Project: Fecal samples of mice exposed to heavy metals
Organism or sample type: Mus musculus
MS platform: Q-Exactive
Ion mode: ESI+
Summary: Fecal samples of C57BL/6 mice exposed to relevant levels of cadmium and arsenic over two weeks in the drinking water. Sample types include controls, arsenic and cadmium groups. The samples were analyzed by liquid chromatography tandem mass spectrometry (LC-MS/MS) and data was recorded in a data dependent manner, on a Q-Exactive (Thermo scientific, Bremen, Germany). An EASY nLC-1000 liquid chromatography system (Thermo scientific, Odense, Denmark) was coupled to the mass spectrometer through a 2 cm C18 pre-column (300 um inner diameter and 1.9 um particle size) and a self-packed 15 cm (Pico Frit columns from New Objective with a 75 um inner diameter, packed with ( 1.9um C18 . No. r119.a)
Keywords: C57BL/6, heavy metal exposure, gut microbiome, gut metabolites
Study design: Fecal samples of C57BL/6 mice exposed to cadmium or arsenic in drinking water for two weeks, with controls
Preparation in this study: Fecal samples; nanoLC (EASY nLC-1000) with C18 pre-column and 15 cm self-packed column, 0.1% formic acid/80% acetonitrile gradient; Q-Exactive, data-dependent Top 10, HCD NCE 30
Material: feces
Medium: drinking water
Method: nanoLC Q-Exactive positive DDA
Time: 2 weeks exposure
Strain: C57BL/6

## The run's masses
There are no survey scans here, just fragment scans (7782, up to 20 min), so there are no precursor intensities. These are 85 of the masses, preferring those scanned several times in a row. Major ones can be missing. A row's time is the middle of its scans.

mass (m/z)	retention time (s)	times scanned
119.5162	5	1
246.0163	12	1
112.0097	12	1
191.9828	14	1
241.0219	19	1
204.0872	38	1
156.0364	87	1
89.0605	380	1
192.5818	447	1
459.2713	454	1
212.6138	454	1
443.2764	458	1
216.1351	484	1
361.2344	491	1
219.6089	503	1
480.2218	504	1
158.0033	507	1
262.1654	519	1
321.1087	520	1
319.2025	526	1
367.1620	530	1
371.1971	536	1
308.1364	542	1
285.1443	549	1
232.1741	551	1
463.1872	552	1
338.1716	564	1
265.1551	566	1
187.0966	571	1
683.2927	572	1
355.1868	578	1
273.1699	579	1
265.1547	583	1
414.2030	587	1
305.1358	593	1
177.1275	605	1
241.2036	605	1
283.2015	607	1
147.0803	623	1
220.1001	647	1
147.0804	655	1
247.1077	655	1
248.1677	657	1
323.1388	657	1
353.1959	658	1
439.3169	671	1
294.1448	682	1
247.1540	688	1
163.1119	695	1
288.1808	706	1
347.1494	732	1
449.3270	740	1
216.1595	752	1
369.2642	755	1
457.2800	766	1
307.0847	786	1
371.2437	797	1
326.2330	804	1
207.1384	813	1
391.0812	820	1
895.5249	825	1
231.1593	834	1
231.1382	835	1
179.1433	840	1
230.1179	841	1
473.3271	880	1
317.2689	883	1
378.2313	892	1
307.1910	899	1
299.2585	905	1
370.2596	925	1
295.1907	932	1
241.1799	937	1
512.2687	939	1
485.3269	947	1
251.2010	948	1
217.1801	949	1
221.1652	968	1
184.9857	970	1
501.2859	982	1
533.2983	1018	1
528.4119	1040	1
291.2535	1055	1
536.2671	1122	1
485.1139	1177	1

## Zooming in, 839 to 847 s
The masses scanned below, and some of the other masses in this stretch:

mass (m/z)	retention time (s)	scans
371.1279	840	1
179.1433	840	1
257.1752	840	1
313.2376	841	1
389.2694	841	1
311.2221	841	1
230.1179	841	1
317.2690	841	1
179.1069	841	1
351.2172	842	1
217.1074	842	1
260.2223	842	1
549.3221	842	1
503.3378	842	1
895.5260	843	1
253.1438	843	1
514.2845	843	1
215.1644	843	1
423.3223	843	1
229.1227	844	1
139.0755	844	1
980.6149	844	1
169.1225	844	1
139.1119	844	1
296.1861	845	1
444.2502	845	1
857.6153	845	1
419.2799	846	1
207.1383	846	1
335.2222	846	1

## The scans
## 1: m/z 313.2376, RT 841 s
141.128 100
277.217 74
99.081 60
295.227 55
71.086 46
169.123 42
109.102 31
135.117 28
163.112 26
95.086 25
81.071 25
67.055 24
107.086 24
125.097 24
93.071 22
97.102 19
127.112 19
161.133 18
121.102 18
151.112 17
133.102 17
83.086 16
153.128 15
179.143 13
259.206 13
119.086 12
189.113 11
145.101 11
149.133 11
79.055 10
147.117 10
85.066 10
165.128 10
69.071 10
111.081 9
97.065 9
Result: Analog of FA 18:2;O; mass difference +15.9949, +O. Likely C18H32O4, observed as [M+H]+. The formula is firmer than the structure.
Peak assignments:
m/z 295.227 C18H31O3+ (loss of H2O)
m/z 277.217 C18H29O2+ (loss of 2 H2O)
m/z 259.206 C18H27O+ (loss of 3 H2O)
m/z 179.143 C12H19O+ (loss of C6H14O3)
m/z 169.123 C10H17O2+ (loss of C8H16O2)
m/z 165.128 C11H17O+ (loss of C7H16O3)
m/z 163.112 C11H15O+
m/z 161.133 C12H17+
m/z 153.128 C10H17O+ (loss of C8H16O3)
m/z 151.112 C10H15O+ (loss of C8H18O3)
m/z 149.133 C11H17+ (loss of C7H16O4)
m/z 147.117 C11H15+
m/z 145.101 C11H13+
m/z 135.117 C10H15+ (loss of C8H18O4)
m/z 133.102 C10H13+
m/z 127.112 C8H15O+ (loss of C10H18O3)
m/z 125.097 C8H13O+ (loss of C10H20O3)
m/z 121.102 C9H13+ (loss of C9H20O4)
m/z 119.086 C9H11+
m/z 111.081 C7H11O+
m/z 109.102 C8H13+
m/z 107.086 C8H11+
m/z 99.081 C6H11O+
m/z 97.102 C7H13+
m/z 97.065 C6H9O+
m/z 95.086 C7H11+
m/z 93.071 C7H9+
m/z 85.066 C5H9O+
m/z 83.086 C6H11+
m/z 81.071 C6H9+
m/z 79.055 C6H7+
m/z 71.086 C5H11+
m/z 69.071 C5H9+
m/z 67.055 C5H7+

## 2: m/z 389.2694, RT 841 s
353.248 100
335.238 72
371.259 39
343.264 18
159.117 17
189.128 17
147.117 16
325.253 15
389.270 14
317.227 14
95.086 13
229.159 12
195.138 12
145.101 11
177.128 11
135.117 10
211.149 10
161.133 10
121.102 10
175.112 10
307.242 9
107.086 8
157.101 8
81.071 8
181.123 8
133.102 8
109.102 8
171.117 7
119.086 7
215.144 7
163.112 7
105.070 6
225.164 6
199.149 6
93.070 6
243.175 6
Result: Ion formula C24H37O4+; adduct and structure open. Estimated probability 1.00.
Peak assignments:
m/z 389.270 C24H37O4+ precursor
m/z 371.259 C24H35O3+ (loss of H2O)
m/z 353.248 C24H33O2+ (loss of 2 H2O)
m/z 343.264 C23H35O2+ (loss of CH2O2)
m/z 335.238 C24H31O+ (loss of 3 H2O)
m/z 325.253 C23H33O+ (loss of CH2O2 + H2O)
m/z 317.227 C24H29+
m/z 307.242 C23H31+
m/z 243.175 C17H23O+ (loss of C7H14O3)
m/z 229.159 C16H21O+ (loss of C8H16O3)
m/z 225.164 C17H21+ (loss of C7H16O4)
m/z 215.144 C15H19O+ (loss of C9H18O3)
m/z 211.149 C16H19+ (loss of C8H18O4)
m/z 199.149 C15H19+ (loss of C9H18O4)
m/z 195.138 C12H19O2+ (loss of C12H18O2)
m/z 189.128 C13H17O+
m/z 181.123 C11H17O2+
m/z 177.128 C12H17O+
m/z 175.112 C12H15O+
m/z 171.117 C13H15+
m/z 163.112 C11H15O+
m/z 161.133 C12H17+
m/z 159.117 C12H15+
m/z 157.101 C12H13+
m/z 147.117 C11H15+
m/z 145.101 C11H13+
m/z 135.117 C10H15+
m/z 133.102 C10H13+
m/z 121.102 C9H13+
m/z 119.086 C9H11+
m/z 109.102 C8H13+
m/z 107.086 C8H11+
m/z 105.070 C8H9+
m/z 95.086 C7H11+
m/z 93.070 C7H9+
m/z 81.071 C6H9+

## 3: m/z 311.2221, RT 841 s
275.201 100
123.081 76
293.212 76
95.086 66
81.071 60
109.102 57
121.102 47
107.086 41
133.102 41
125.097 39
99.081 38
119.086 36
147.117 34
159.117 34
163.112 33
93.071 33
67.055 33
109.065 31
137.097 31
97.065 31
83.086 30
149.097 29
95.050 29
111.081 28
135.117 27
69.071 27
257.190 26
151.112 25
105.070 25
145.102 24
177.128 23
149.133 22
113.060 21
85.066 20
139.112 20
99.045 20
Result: Ion formula C18H31O4+; adduct and structure open. Estimated probability 1.00.
Peak assignments:
m/z 293.212 C18H29O3+ (loss of H2O)
m/z 275.201 C18H27O2+ (loss of 2 H2O)
m/z 257.190 C18H25O+ (loss of 3 H2O)
m/z 177.128 C12H17O+ (loss of C6H14O3)
m/z 163.112 C11H15O+ (loss of C7H16O3)
m/z 159.117 C12H15+
m/z 151.112 C10H15O+ (loss of C8H16O3)
m/z 149.133 C11H17+ (loss of C7H14O4)
m/z 149.097 C10H13O+ (loss of C8H18O3)
m/z 147.117 C11H15+ (loss of C7H16O4)
m/z 145.102 C11H13+
m/z 139.112 C9H15O+ (loss of C9H16O3)
m/z 137.097 C9H13O+ (loss of C9H18O3)
m/z 135.117 C10H15+ (loss of C8H16O4)
m/z 133.102 C10H13+ (loss of C8H18O4)
m/z 125.097 C8H13O+ (loss of C10H18O3)
m/z 123.081 C8H11O+ (loss of C10H20O3)
m/z 121.102 C9H13+ (loss of C9H18O4)
m/z 119.086 C9H11+ (loss of C9H20O4)
m/z 113.060 C6H9O2+ (loss of C12H22O2)
m/z 111.081 C7H11O+
m/z 109.102 C8H13+
m/z 109.065 C7H9O+
m/z 107.086 C8H11+
m/z 105.070 C8H9+
m/z 99.081 C6H11O+
m/z 99.045 C5H7O2+
m/z 97.065 C6H9O+
m/z 95.086 C7H11+
m/z 95.050 C6H7O+
m/z 93.071 C7H9+
m/z 85.066 C5H9O+
m/z 83.086 C6H11+
m/z 81.071 C6H9+
m/z 69.071 C5H9+
m/z 67.055 C5H7+

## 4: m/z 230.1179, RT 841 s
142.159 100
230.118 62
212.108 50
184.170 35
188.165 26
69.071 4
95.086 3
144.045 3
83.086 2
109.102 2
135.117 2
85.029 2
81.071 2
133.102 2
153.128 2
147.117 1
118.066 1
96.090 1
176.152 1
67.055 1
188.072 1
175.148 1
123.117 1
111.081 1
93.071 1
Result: Ion formula C14H16NO2+; adduct and structure open. This scan alone may not settle the call. Much of the strong signal is not assigned to this ion.

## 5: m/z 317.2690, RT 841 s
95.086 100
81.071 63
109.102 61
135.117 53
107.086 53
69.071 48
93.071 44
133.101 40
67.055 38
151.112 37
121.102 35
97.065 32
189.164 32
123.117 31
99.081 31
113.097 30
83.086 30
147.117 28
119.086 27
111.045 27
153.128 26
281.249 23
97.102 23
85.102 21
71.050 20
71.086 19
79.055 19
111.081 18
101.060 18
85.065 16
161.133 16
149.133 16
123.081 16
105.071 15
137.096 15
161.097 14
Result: Likely formula C18H36O4 ([M+H]+, ion C18H37O4+). Estimated probability 0.98.
Structure candidates for C18H36O4 [M+H]+, most likely first:
9,10-Dihydroxystearic acid, CCCCCCCCC(O)C(O)CCCCCCCC(=O)O (6%)
11,12-dihydroxyoctadecanoic acid, CCCCCCC(O)C(O)CCCCCCCCCC(=O)O (6%)
other (88%)
Peak assignments:
m/z 281.249 C18H33O2+ (loss of 2 H2O)
m/z 161.133 C12H17+
m/z 153.128 C10H17O+
m/z 151.112 C10H15O+
m/z 149.133 C11H17+
m/z 147.117 C11H15+
m/z 137.096 C9H13O+
m/z 135.117 C10H15+
m/z 133.101 C10H13+
m/z 123.117 C9H15+
m/z 123.081 C8H11O+
m/z 121.102 C9H13+
m/z 119.086 C9H11+
m/z 113.097 C7H13O+
m/z 111.081 C7H11O+
m/z 111.045 C6H7O2+
m/z 109.102 C8H13+
m/z 107.086 C8H11+
m/z 105.071 C8H9+
m/z 101.060 C5H9O2+
m/z 99.081 C6H11O+
m/z 97.102 C7H13+
m/z 97.065 C6H9O+
m/z 95.086 C7H11+
m/z 93.071 C7H9+
m/z 85.102 C6H13+
m/z 85.065 C5H9O+
m/z 83.086 C6H11+
m/z 81.071 C6H9+
m/z 79.055 C6H7+
m/z 71.086 C5H11+
m/z 71.050 C4H7O+
m/z 69.071 C5H9+
m/z 67.055 C5H7+

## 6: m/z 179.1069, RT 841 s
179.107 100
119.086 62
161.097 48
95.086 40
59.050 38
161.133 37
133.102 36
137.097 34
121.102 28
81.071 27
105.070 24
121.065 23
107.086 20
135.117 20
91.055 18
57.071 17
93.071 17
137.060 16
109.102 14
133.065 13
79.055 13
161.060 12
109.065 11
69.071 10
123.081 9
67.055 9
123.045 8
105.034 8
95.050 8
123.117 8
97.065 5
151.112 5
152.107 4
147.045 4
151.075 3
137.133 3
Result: Ion formula C11H15O2+; adduct and structure open. Possibly formed in the source. Estimated probability 1.00.
Peak assignments:
m/z 179.107 C11H15O2+ precursor
m/z 161.097 C11H13O+ (loss of H2O)
m/z 151.112 C10H15O+ (loss of CO)
m/z 151.075 C9H11O2+ (loss of C2H4)
m/z 137.097 C9H13O+ (loss of C2H2O)
m/z 137.060 C8H9O2+ (loss of C3H6)
m/z 135.117 C10H15+ (loss of CO2)
m/z 133.102 C10H13+ (loss of CH2O2)
m/z 133.065 C9H9O+ (loss of C2H6O)
m/z 123.117 C9H15+ (loss of C2O2)
m/z 123.081 C8H11O+ (loss of C3H4O)
m/z 123.045 C7H7O2+ (loss of C4H8)
m/z 121.102 C9H13+ (loss of C2H2O2)
m/z 121.065 C8H9O+ (loss of C3H6O)
m/z 119.086 C9H11+ (loss of C2H4O2)
m/z 109.102 C8H13+ (loss of C3H2O2)
m/z 109.065 C7H9O+ (loss of C4H6O)
m/z 107.086 C8H11+ (loss of C3H4O2)
m/z 105.070 C8H9+ (loss of C3H6O2)
m/z 105.034 C7H5O+ (loss of C4H10O)
m/z 97.065 C6H9O+ (loss of C5H6O)
m/z 95.086 C7H11+ (loss of C4H4O2)
m/z 95.050 C6H7O+ (loss of C5H8O)
m/z 93.071 C7H9+ (loss of C4H6O2)
m/z 91.055 C7H7+ (loss of C4H8O2)
m/z 81.071 C6H9+ (loss of C5H6O2)
m/z 79.055 C6H7+ (loss of C5H8O2)
m/z 69.071 C5H9+ (loss of C6H6O2)
m/z 67.055 C5H7+ (loss of C6H8O2)
m/z 59.050 C3H7O+ (loss of C8H8O)
m/z 57.071 C4H9+ (loss of C7H6O2)

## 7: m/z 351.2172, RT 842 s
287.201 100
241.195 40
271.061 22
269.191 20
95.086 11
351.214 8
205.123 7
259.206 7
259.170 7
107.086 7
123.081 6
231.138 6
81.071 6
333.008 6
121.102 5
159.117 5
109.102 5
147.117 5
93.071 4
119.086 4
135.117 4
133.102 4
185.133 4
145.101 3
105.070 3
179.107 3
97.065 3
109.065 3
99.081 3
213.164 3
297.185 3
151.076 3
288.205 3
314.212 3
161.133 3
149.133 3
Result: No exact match. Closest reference: Gibberellin A12, C=C1CC23CC1CCC2C1(C)CCCC(C)(C(=O)O)C1C3C(=O)O ([M+H]+ 333.2060), shifted by +18.0106 (+H2O). That gives C20H31O5+. The scaffold is a hypothesis.
Peak assignments:
m/z 351.214 C20H31O5+ precursor
m/z 287.201 C19H27O2+ (loss of CH2O2 + H2O)
m/z 269.191 C19H25O+
m/z 259.206 C18H27O+ (loss of C2H4O4)
m/z 241.195 C18H25+ (loss of C2H6O5)
m/z 231.138 C15H19O2+ (loss of C5H12O3)
m/z 185.133 C14H17+ (loss of C6H14O5)
m/z 161.133 C12H17+ (loss of C8H14O5)
m/z 159.117 C12H15+ (loss of C8H16O5)
m/z 149.133 C11H17+
m/z 147.117 C11H15+
m/z 145.101 C11H13+
m/z 135.117 C10H15+
m/z 133.102 C10H13+
m/z 123.081 C8H11O+
m/z 121.102 C9H13+
m/z 119.086 C9H11+
m/z 109.102 C8H13+
m/z 109.065 C7H9O+
m/z 107.086 C8H11+
m/z 105.070 C8H9+
m/z 99.081 C6H11O+
m/z 95.086 C7H11+
m/z 93.071 C7H9+
m/z 81.071 C6H9+

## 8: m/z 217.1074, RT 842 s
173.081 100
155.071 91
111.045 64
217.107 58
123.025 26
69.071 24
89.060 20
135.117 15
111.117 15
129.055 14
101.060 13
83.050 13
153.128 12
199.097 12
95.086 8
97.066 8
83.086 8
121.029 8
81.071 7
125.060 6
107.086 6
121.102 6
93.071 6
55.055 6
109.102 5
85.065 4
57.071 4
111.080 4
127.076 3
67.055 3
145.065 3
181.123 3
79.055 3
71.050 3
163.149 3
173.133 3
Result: Ion formula C10H17O5+; adduct and structure open. Estimated probability 0.93.
Peak assignments:
m/z 217.107 C10H17O5+ precursor
m/z 199.097 C10H15O4+ (loss of H2O)
m/z 173.081 C8H13O4+ (loss of C2H4O)
m/z 155.071 C8H11O3+ (loss of C2H6O2)
m/z 129.055 C6H9O3+ (loss of C4H8O2)
m/z 125.060 C7H9O2+ (loss of C3H8O3)
m/z 121.102 C9H13+ (loss of CH4O5)
m/z 121.029 C7H5O2+
m/z 111.117 C8H15+ (loss of C2H2O5)
m/z 111.045 C6H7O2+ (loss of C4H10O3)
m/z 109.102 C8H13+ (loss of C2H4O5)
m/z 107.086 C8H11+ (loss of C2H6O5)
m/z 101.060 C5H9O2+ (loss of C5H8O3)
m/z 97.066 C6H9O+ (loss of C4H8O4)
m/z 95.086 C7H11+ (loss of C3H6O5)
m/z 93.071 C7H9+ (loss of C3H8O5)
m/z 89.060 C4H9O2+ (loss of C6H8O3)
m/z 85.065 C5H9O+ (loss of C5H8O4)
m/z 83.086 C6H11+ (loss of C4H6O5)
m/z 83.050 C5H7O+ (loss of C5H10O4)
m/z 81.071 C6H9+ (loss of C4H8O5)
m/z 69.071 C5H9+ (loss of C5H8O5)
m/z 55.055 C4H7+ (loss of C6H10O5)

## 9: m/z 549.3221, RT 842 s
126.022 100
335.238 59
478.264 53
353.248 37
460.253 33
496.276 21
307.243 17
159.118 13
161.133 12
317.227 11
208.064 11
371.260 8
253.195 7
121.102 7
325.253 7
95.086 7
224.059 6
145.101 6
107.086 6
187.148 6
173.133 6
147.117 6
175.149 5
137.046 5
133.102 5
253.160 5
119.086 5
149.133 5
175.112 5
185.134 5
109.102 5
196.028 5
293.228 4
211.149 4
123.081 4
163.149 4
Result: Best formula C26H45NO8S as [M+NH4]+; not identified further.
Peak assignments:
m/z 496.276 C26H42NO6S+ (loss of 2 H2O + NH3)
m/z 478.264 C26H40NO5S+
m/z 460.253 C26H38NO4S+
m/z 371.260 C24H35O3+
m/z 325.253 C23H33O+
m/z 317.227 C16H33N2O2S+
m/z 211.149 C16H19+
m/z 208.064 C7H14NO4S+
m/z 196.028 C5H10NO5S+
m/z 187.148 C14H19+
m/z 185.134 C14H17+
m/z 175.149 C13H19+
m/z 175.112 C12H15O+
m/z 173.133 C13H17+
m/z 163.149 C12H19+
m/z 161.133 C12H17+
m/z 159.118 C12H15+
m/z 149.133 C11H17+
m/z 147.117 C11H15+
m/z 145.101 C11H13+
m/z 133.102 C10H13+
m/z 126.022 C2H8NO3S+
m/z 123.081 C8H11O+
m/z 121.102 C9H13+
m/z 119.086 C9H11+
m/z 109.102 C8H13+
m/z 107.086 C8H11+
m/z 95.086 C7H11+

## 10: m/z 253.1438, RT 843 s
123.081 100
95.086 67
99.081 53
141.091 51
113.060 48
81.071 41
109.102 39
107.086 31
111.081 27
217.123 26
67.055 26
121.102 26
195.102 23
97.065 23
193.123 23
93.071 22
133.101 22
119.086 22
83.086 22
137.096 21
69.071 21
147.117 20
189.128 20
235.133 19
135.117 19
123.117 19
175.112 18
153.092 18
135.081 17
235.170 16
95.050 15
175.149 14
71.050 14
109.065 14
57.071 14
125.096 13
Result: Likely formula C14H20O4 ([M+H]+, ion C14H21O4+). Estimated probability 0.85.
Peak assignments:
m/z 235.133 C14H19O3+ (loss of H2O)
m/z 217.123 C14H17O2+ (loss of 2 H2O)
m/z 195.102 C11H15O3+ (loss of C3H6O)
m/z 193.123 C12H17O2+ (loss of C2H4O2)
m/z 189.128 C13H17O+ (loss of CH2O2 + H2O)
m/z 175.149 C13H19+ (loss of CH2O4)
m/z 175.112 C12H15O+ (loss of C2H6O3)
m/z 153.092 C9H13O2+ (loss of C5H8O2)
m/z 147.117 C11H15+ (loss of C3H6O4)
m/z 141.091 C8H13O2+ (loss of C6H8O2)
m/z 137.096 C9H13O+ (loss of C5H8O3)
m/z 135.117 C10H15+ (loss of C4H6O4)
m/z 135.081 C9H11O+ (loss of C5H10O3)
m/z 133.101 C10H13+ (loss of C4H8O4)
m/z 125.096 C8H13O+ (loss of C6H8O3)
m/z 123.117 C9H15+ (loss of C5H6O4)
m/z 123.081 C8H11O+ (loss of C6H10O3)
m/z 121.102 C9H13+ (loss of C5H8O4)
m/z 119.086 C9H11+ (loss of C5H10O4)
m/z 113.060 C6H9O2+ (loss of C8H12O2)
m/z 111.081 C7H11O+ (loss of C7H10O3)
m/z 109.102 C8H13+ (loss of C6H8O4)
m/z 109.065 C7H9O+ (loss of C7H12O3)
m/z 107.086 C8H11+ (loss of C6H10O4)
m/z 99.081 C6H11O+ (loss of C8H10O3)
m/z 97.065 C6H9O+ (loss of C8H12O3)
m/z 95.086 C7H11+ (loss of C7H10O4)
m/z 95.050 C6H7O+ (loss of C8H14O3)
m/z 93.071 C7H9+ (loss of C7H12O4)
m/z 83.086 C6H11+ (loss of C8H10O4)
m/z 81.071 C6H9+ (loss of C8H12O4)
m/z 71.050 C4H7O+ (loss of C10H14O3)
m/z 69.071 C5H9+ (loss of C9H12O4)
m/z 67.055 C5H7+ (loss of C9H14O4)
m/z 57.071 C4H9+ (loss of C10H12O4)

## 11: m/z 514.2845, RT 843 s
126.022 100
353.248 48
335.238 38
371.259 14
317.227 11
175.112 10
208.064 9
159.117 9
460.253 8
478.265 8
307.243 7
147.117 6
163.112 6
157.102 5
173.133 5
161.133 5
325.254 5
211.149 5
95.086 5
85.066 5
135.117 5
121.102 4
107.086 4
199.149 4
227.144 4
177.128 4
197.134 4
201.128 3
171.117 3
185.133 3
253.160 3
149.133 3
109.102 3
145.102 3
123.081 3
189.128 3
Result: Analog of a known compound (CC(CCC(=O)NCCS(=O)(=O)O)C1CCC2C3C=CC4CC(=O)CCC4(C)C3CC(O)C12C); mass difference +18.0106, +H2O. That gives C26H44NO7S+. Reads as water added: a hydrated form, or a less dehydrated ion of the same compound. The scaffold is a hypothesis.
Peak assignments:
m/z 478.265 C26H40NO5S+ (loss of 2 H2O)
m/z 460.253 C26H38NO4S+ (loss of 3 H2O)
m/z 371.259 C24H35O3+
m/z 353.248 C24H33O2+
m/z 335.238 C24H31O+
m/z 317.227 C24H29+
m/z 227.144 C16H19O+
m/z 211.149 C16H19+
m/z 208.064 C7H14NO4S+
m/z 201.128 C14H17O+
m/z 199.149 C15H19+
m/z 197.134 C15H17+
m/z 189.128 C13H17O+
m/z 185.133 C14H17+
m/z 177.128 C12H17O+
m/z 175.112 C12H15O+
m/z 173.133 C13H17+
m/z 171.117 C13H15+
m/z 163.112 C11H15O+
m/z 159.117 C12H15+
m/z 157.102 C12H13+
m/z 147.117 C11H15+
m/z 145.102 C11H13+
m/z 126.022 C2H8NO3S+
m/z 123.081 C8H11O+
m/z 121.102 C9H13+
m/z 109.102 C8H13+
m/z 107.086 C8H11+
m/z 95.086 C7H11+
m/z 85.066 C5H9O+

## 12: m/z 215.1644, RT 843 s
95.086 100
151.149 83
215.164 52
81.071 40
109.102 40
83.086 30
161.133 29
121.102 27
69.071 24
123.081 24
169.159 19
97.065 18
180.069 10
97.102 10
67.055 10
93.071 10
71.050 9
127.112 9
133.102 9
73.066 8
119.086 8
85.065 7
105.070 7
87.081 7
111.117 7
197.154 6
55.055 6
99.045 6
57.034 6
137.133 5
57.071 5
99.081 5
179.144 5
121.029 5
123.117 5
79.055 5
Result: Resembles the [M+H-H2O]+ spectrum of Dodecanedioic acid (O=C(O)CCCCCCCCCCC(=O)O, m/z 213.1485); the precursor differs by +H2. That gives C12H23O3+. Likely change: two more hydrogens (a reduced form). The scaffold is a hypothesis.
Peak assignments:
m/z 215.164 C12H23O3+ precursor
m/z 169.159 C11H21O+ (loss of CH2O2)
m/z 161.133 C12H17+ (loss of 3 H2O)
m/z 151.149 C11H19+ (loss of CH2O2 + H2O)
m/z 137.133 C10H17+ (loss of C2H6O3)
m/z 133.102 C10H13+
m/z 127.112 C8H15O+ (loss of C4H8O2)
m/z 123.117 C9H15+ (loss of C3H8O3)
m/z 121.102 C9H13+
m/z 119.086 C9H11+
m/z 111.117 C8H15+ (loss of C4H8O3)
m/z 109.102 C8H13+ (loss of C4H10O3)
m/z 105.070 C8H9+
m/z 99.081 C6H11O+ (loss of C6H12O2)
m/z 97.102 C7H13+ (loss of C5H10O3)
m/z 97.065 C6H9O+ (loss of C6H14O2)
m/z 95.086 C7H11+ (loss of C5H12O3)
m/z 93.071 C7H9+
m/z 87.081 C5H11O+ (loss of C7H12O2)
m/z 85.065 C5H9O+ (loss of C7H14O2)
m/z 83.086 C6H11+ (loss of C6H12O3)
m/z 81.071 C6H9+ (loss of C6H14O3)
m/z 79.055 C6H7+
m/z 73.066 C4H9O+ (loss of C8H14O2)
m/z 71.050 C4H7O+ (loss of C8H16O2)
m/z 69.071 C5H9+ (loss of C7H14O3)
m/z 67.055 C5H7+ (loss of C7H16O3)
m/z 57.071 C4H9+ (loss of C8H14O3)
m/z 57.034 C3H5O+ (loss of C9H18O2)
m/z 55.055 C4H7+ (loss of C8H16O3)

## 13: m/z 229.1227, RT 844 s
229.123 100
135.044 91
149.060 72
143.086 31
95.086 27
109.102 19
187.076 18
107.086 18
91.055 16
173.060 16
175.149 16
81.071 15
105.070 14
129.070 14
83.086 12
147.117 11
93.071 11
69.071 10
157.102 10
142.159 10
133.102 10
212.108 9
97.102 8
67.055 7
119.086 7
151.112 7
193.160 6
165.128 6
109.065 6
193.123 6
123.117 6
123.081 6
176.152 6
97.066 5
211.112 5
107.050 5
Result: Ion formula C15H17O2+; adduct and structure open. Estimated probability 0.99.
Peak assignments:
m/z 229.123 C15H17O2+ precursor
m/z 211.112 C15H15O+ (loss of H2O)
m/z 187.076 C12H11O2+ (loss of C3H6)
m/z 173.060 C11H9O2+ (loss of C4H8)
m/z 157.102 C12H13+ (loss of C3H4O2)
m/z 149.060 C9H9O2+ (loss of C6H8)
m/z 147.117 C11H15+ (loss of C4H2O2)
m/z 143.086 C11H11+ (loss of C4H6O2)
m/z 135.044 C8H7O2+ (loss of C7H10)
m/z 133.102 C10H13+ (loss of C5H4O2)
m/z 129.070 C10H9+ (loss of C5H8O2)
m/z 123.081 C8H11O+ (loss of C7H6O)
m/z 119.086 C9H11+ (loss of C6H6O2)
m/z 109.102 C8H13+ (loss of C7H4O2)
m/z 109.065 C7H9O+ (loss of C8H8O)
m/z 107.086 C8H11+ (loss of C7H6O2)
m/z 107.050 C7H7O+ (loss of C8H10O)
m/z 105.070 C8H9+ (loss of C7H8O2)
m/z 97.102 C7H13+ (loss of C8H4O2)
m/z 97.066 C6H9O+ (loss of C9H8O)
m/z 95.086 C7H11+ (loss of C8H6O2)
m/z 93.071 C7H9+ (loss of C8H8O2)
m/z 91.055 C7H7+ (loss of C8H10O2)
m/z 83.086 C6H11+ (loss of C9H6O2)
m/z 81.071 C6H9+ (loss of C9H8O2)
m/z 69.071 C5H9+ (loss of C10H8O2)
m/z 67.055 C5H7+ (loss of C10H10O2)

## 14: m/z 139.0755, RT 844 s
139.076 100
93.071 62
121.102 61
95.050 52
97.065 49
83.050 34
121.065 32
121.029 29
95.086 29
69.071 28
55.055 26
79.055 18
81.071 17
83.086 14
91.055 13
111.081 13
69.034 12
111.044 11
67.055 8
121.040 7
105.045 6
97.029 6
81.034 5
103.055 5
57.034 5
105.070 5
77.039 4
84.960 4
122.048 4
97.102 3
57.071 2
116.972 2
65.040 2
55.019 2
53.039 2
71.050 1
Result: Likely formula C8H10O2 ([M+H]+, ion C8H11O2+). Estimated probability 0.96.
Peak assignments:
m/z 139.076 C8H11O2+ precursor
m/z 121.065 C8H9O+ (loss of H2O)
m/z 111.081 C7H11O+ (loss of CO)
m/z 111.044 C6H7O2+ (loss of C2H4)
m/z 103.055 C8H7+ (loss of 2 H2O)
m/z 97.065 C6H9O+ (loss of C2H2O)
m/z 97.029 C5H5O2+ (loss of C3H6)
m/z 95.086 C7H11+ (loss of CO2)
m/z 95.050 C6H7O+ (loss of C2H4O)
m/z 93.071 C7H9+ (loss of CH2O2)
m/z 91.055 C7H7+ (loss of CH4O2)
m/z 83.086 C6H11+ (loss of C2O2)
m/z 83.050 C5H7O+ (loss of C3H4O)
m/z 81.071 C6H9+ (loss of C2H2O2)
m/z 81.034 C5H5O+ (loss of C3H6O)
m/z 79.055 C6H7+ (loss of C2H4O2)
m/z 77.039 C6H5+ (loss of C2H6O2)
m/z 69.071 C5H9+ (loss of C3H2O2)
m/z 69.034 C4H5O+ (loss of C4H6O)
m/z 67.055 C5H7+ (loss of C3H4O2)
m/z 57.071 C4H9+ (loss of C4H2O2)
m/z 57.034 C3H5O+ (loss of C5H6O)
m/z 55.055 C4H7+ (loss of C4H4O2)

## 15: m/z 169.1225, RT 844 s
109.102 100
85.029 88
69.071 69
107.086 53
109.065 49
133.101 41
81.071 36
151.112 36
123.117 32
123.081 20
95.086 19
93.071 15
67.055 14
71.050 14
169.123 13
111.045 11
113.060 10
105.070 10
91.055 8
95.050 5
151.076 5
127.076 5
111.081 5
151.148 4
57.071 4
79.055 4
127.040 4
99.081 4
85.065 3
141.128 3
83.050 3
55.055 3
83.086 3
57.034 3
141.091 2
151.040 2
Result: Ion formula C10H17O2+; adduct and structure open. Estimated probability 1.00.
Peak assignments:
m/z 169.123 C10H17O2+ precursor
m/z 151.112 C10H15O+ (loss of H2O)
m/z 133.101 C10H13+ (loss of 2 H2O)
m/z 127.076 C7H11O2+ (loss of C3H6)
m/z 123.117 C9H15+ (loss of CH2O2)
m/z 123.081 C8H11O+ (loss of C2H6O)
m/z 113.060 C6H9O2+ (loss of C4H8)
m/z 111.081 C7H11O+ (loss of C3H6O)
m/z 111.045 C6H7O2+ (loss of C4H10)
m/z 109.102 C8H13+ (loss of C2H4O2)
m/z 109.065 C7H9O+ (loss of C3H8O)
m/z 107.086 C8H11+ (loss of C2H6O2)
m/z 105.070 C8H9+
m/z 95.086 C7H11+ (loss of C3H6O2)
m/z 95.050 C6H7O+ (loss of C4H10O)
m/z 93.071 C7H9+ (loss of C3H8O2)
m/z 91.055 C7H7+
m/z 85.029 C4H5O2+ (loss of C6H12)
m/z 81.071 C6H9+ (loss of C4H8O2)
m/z 79.055 C6H7+ (loss of C4H10O2)
m/z 71.050 C4H7O+ (loss of C6H10O)
m/z 69.071 C5H9+ (loss of C5H8O2)
m/z 67.055 C5H7+ (loss of C5H10O2)
m/z 57.071 C4H9+ (loss of C6H8O2)

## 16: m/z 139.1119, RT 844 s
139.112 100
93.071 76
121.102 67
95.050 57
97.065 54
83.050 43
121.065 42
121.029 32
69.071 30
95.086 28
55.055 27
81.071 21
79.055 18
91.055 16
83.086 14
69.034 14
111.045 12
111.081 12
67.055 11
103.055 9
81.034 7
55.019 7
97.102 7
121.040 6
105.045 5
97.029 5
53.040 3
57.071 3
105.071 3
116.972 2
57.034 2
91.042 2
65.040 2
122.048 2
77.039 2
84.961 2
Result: Ion formula C9H15O+; adduct and structure open. Estimated probability 1.00.
Peak assignments:
m/z 139.112 C9H15O+ precursor
m/z 121.102 C9H13+ (loss of H2O)
m/z 111.081 C7H11O+ (loss of C2H4)
m/z 97.102 C7H13+ (loss of C2H2O)
m/z 97.065 C6H9O+ (loss of C3H6)
m/z 95.086 C7H11+ (loss of C2H4O)
m/z 95.050 C6H7O+ (loss of C3H8)
m/z 93.071 C7H9+ (loss of C2H6O)
m/z 91.055 C7H7+
m/z 83.086 C6H11+ (loss of C3H4O)
m/z 83.050 C5H7O+ (loss of C4H8)
m/z 81.071 C6H9+ (loss of C3H6O)
m/z 81.034 C5H5O+ (loss of C4H10)
m/z 79.055 C6H7+ (loss of C3H8O)
m/z 69.071 C5H9+ (loss of C4H6O)
m/z 69.034 C4H5O+ (loss of C5H10)
m/z 67.055 C5H7+ (loss of C4H8O)
m/z 55.055 C4H7+ (loss of C5H8O)
m/z 55.019 C3H3O+ (loss of C6H12)

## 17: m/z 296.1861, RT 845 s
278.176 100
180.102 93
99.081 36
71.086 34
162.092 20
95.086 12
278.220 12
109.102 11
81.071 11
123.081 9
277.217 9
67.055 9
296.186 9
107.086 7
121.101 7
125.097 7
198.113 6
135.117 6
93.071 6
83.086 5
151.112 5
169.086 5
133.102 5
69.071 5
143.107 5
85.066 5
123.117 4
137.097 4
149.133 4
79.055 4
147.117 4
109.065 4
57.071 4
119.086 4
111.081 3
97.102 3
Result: Likely formula C16H25NO4 ([M+H]+, ion C16H26NO4+). Estimated probability 0.96.
Peak assignments:
m/z 296.186 C16H26NO4+ precursor
m/z 278.176 C16H24NO3+ (loss of H2O)
m/z 198.113 C10H16NO3+ (loss of C6H10O)
m/z 180.102 C10H14NO2+ (loss of C6H12O2)
m/z 169.086 C9H13O3+ (loss of C7H13NO)
m/z 162.092 C10H12NO+ (loss of C6H14O3)
m/z 151.112 C10H15O+ (loss of C6H11NO3)
m/z 149.133 C11H17+ (loss of C5H9NO4)
m/z 147.117 C11H15+ (loss of C5H11NO4)
m/z 143.107 C8H15O2+ (loss of C8H11NO2)
m/z 137.097 C9H13O+ (loss of C7H13NO3)
m/z 135.117 C10H15+ (loss of C6H11NO4)
m/z 133.102 C10H13+ (loss of C6H13NO4)
m/z 125.097 C8H13O+ (loss of C8H13NO3)
m/z 123.117 C9H15+ (loss of C7H11NO4)
m/z 123.081 C8H11O+ (loss of C8H15NO3)
m/z 121.101 C9H13+ (loss of C7H13NO4)
m/z 109.102 C8H13+ (loss of C8H13NO4)
m/z 107.086 C8H11+ (loss of C8H15NO4)
m/z 99.081 C6H11O+ (loss of C10H15NO3)
m/z 95.086 C7H11+
m/z 93.071 C7H9+
m/z 85.066 C5H9O+
m/z 83.086 C6H11+
m/z 81.071 C6H9+
m/z 79.055 C6H7+
m/z 71.086 C5H11+
m/z 69.071 C5H9+
m/z 67.055 C5H7+

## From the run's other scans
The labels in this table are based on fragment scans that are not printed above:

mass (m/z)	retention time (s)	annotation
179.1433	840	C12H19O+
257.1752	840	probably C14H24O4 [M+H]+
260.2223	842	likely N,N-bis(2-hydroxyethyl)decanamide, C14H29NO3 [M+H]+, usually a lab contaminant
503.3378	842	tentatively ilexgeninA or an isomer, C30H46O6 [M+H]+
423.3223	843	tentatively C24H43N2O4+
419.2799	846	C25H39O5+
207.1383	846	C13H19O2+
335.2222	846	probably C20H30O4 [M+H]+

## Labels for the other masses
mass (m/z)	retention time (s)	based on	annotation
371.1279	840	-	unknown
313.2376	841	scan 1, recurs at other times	probably C18H32O4 [M+H]+ (perhaps background, or a peak's tail)
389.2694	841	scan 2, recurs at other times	C24H37O4+ (perhaps background, or a peak's tail)
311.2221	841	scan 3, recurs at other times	C18H31O4+ (perhaps background, or a peak's tail)
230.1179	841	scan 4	probably C14H16NO2+ (the spectrum may be mixed)
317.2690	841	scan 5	probably C18H36O4 [M+H]+
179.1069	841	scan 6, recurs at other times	C11H15O2+ (perhaps background, or a peak's tail)
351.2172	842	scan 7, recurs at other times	C20H31O5+ (perhaps background, or a peak's tail)
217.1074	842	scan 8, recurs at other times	C10H17O5+ (perhaps background, or a peak's tail)
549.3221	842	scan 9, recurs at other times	probably C26H45NO8S [M+NH4]+ (perhaps background, or a peak's tail)
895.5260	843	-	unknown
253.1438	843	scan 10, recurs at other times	probably C14H20O4 [M+H]+ (perhaps background, or a peak's tail)
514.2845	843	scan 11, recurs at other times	C26H44NO7S+ (perhaps background, or a peak's tail)
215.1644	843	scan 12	C12H23O3+
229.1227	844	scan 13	C15H17O2+
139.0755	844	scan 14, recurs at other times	probably C8H10O2 [M+H]+ (perhaps background, or a peak's tail)
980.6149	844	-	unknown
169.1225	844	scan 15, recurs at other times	C10H17O2+ (perhaps background, or a peak's tail)
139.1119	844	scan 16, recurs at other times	C9H15O+ (perhaps background, or a peak's tail)
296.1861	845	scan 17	probably C16H25NO4 [M+H]+
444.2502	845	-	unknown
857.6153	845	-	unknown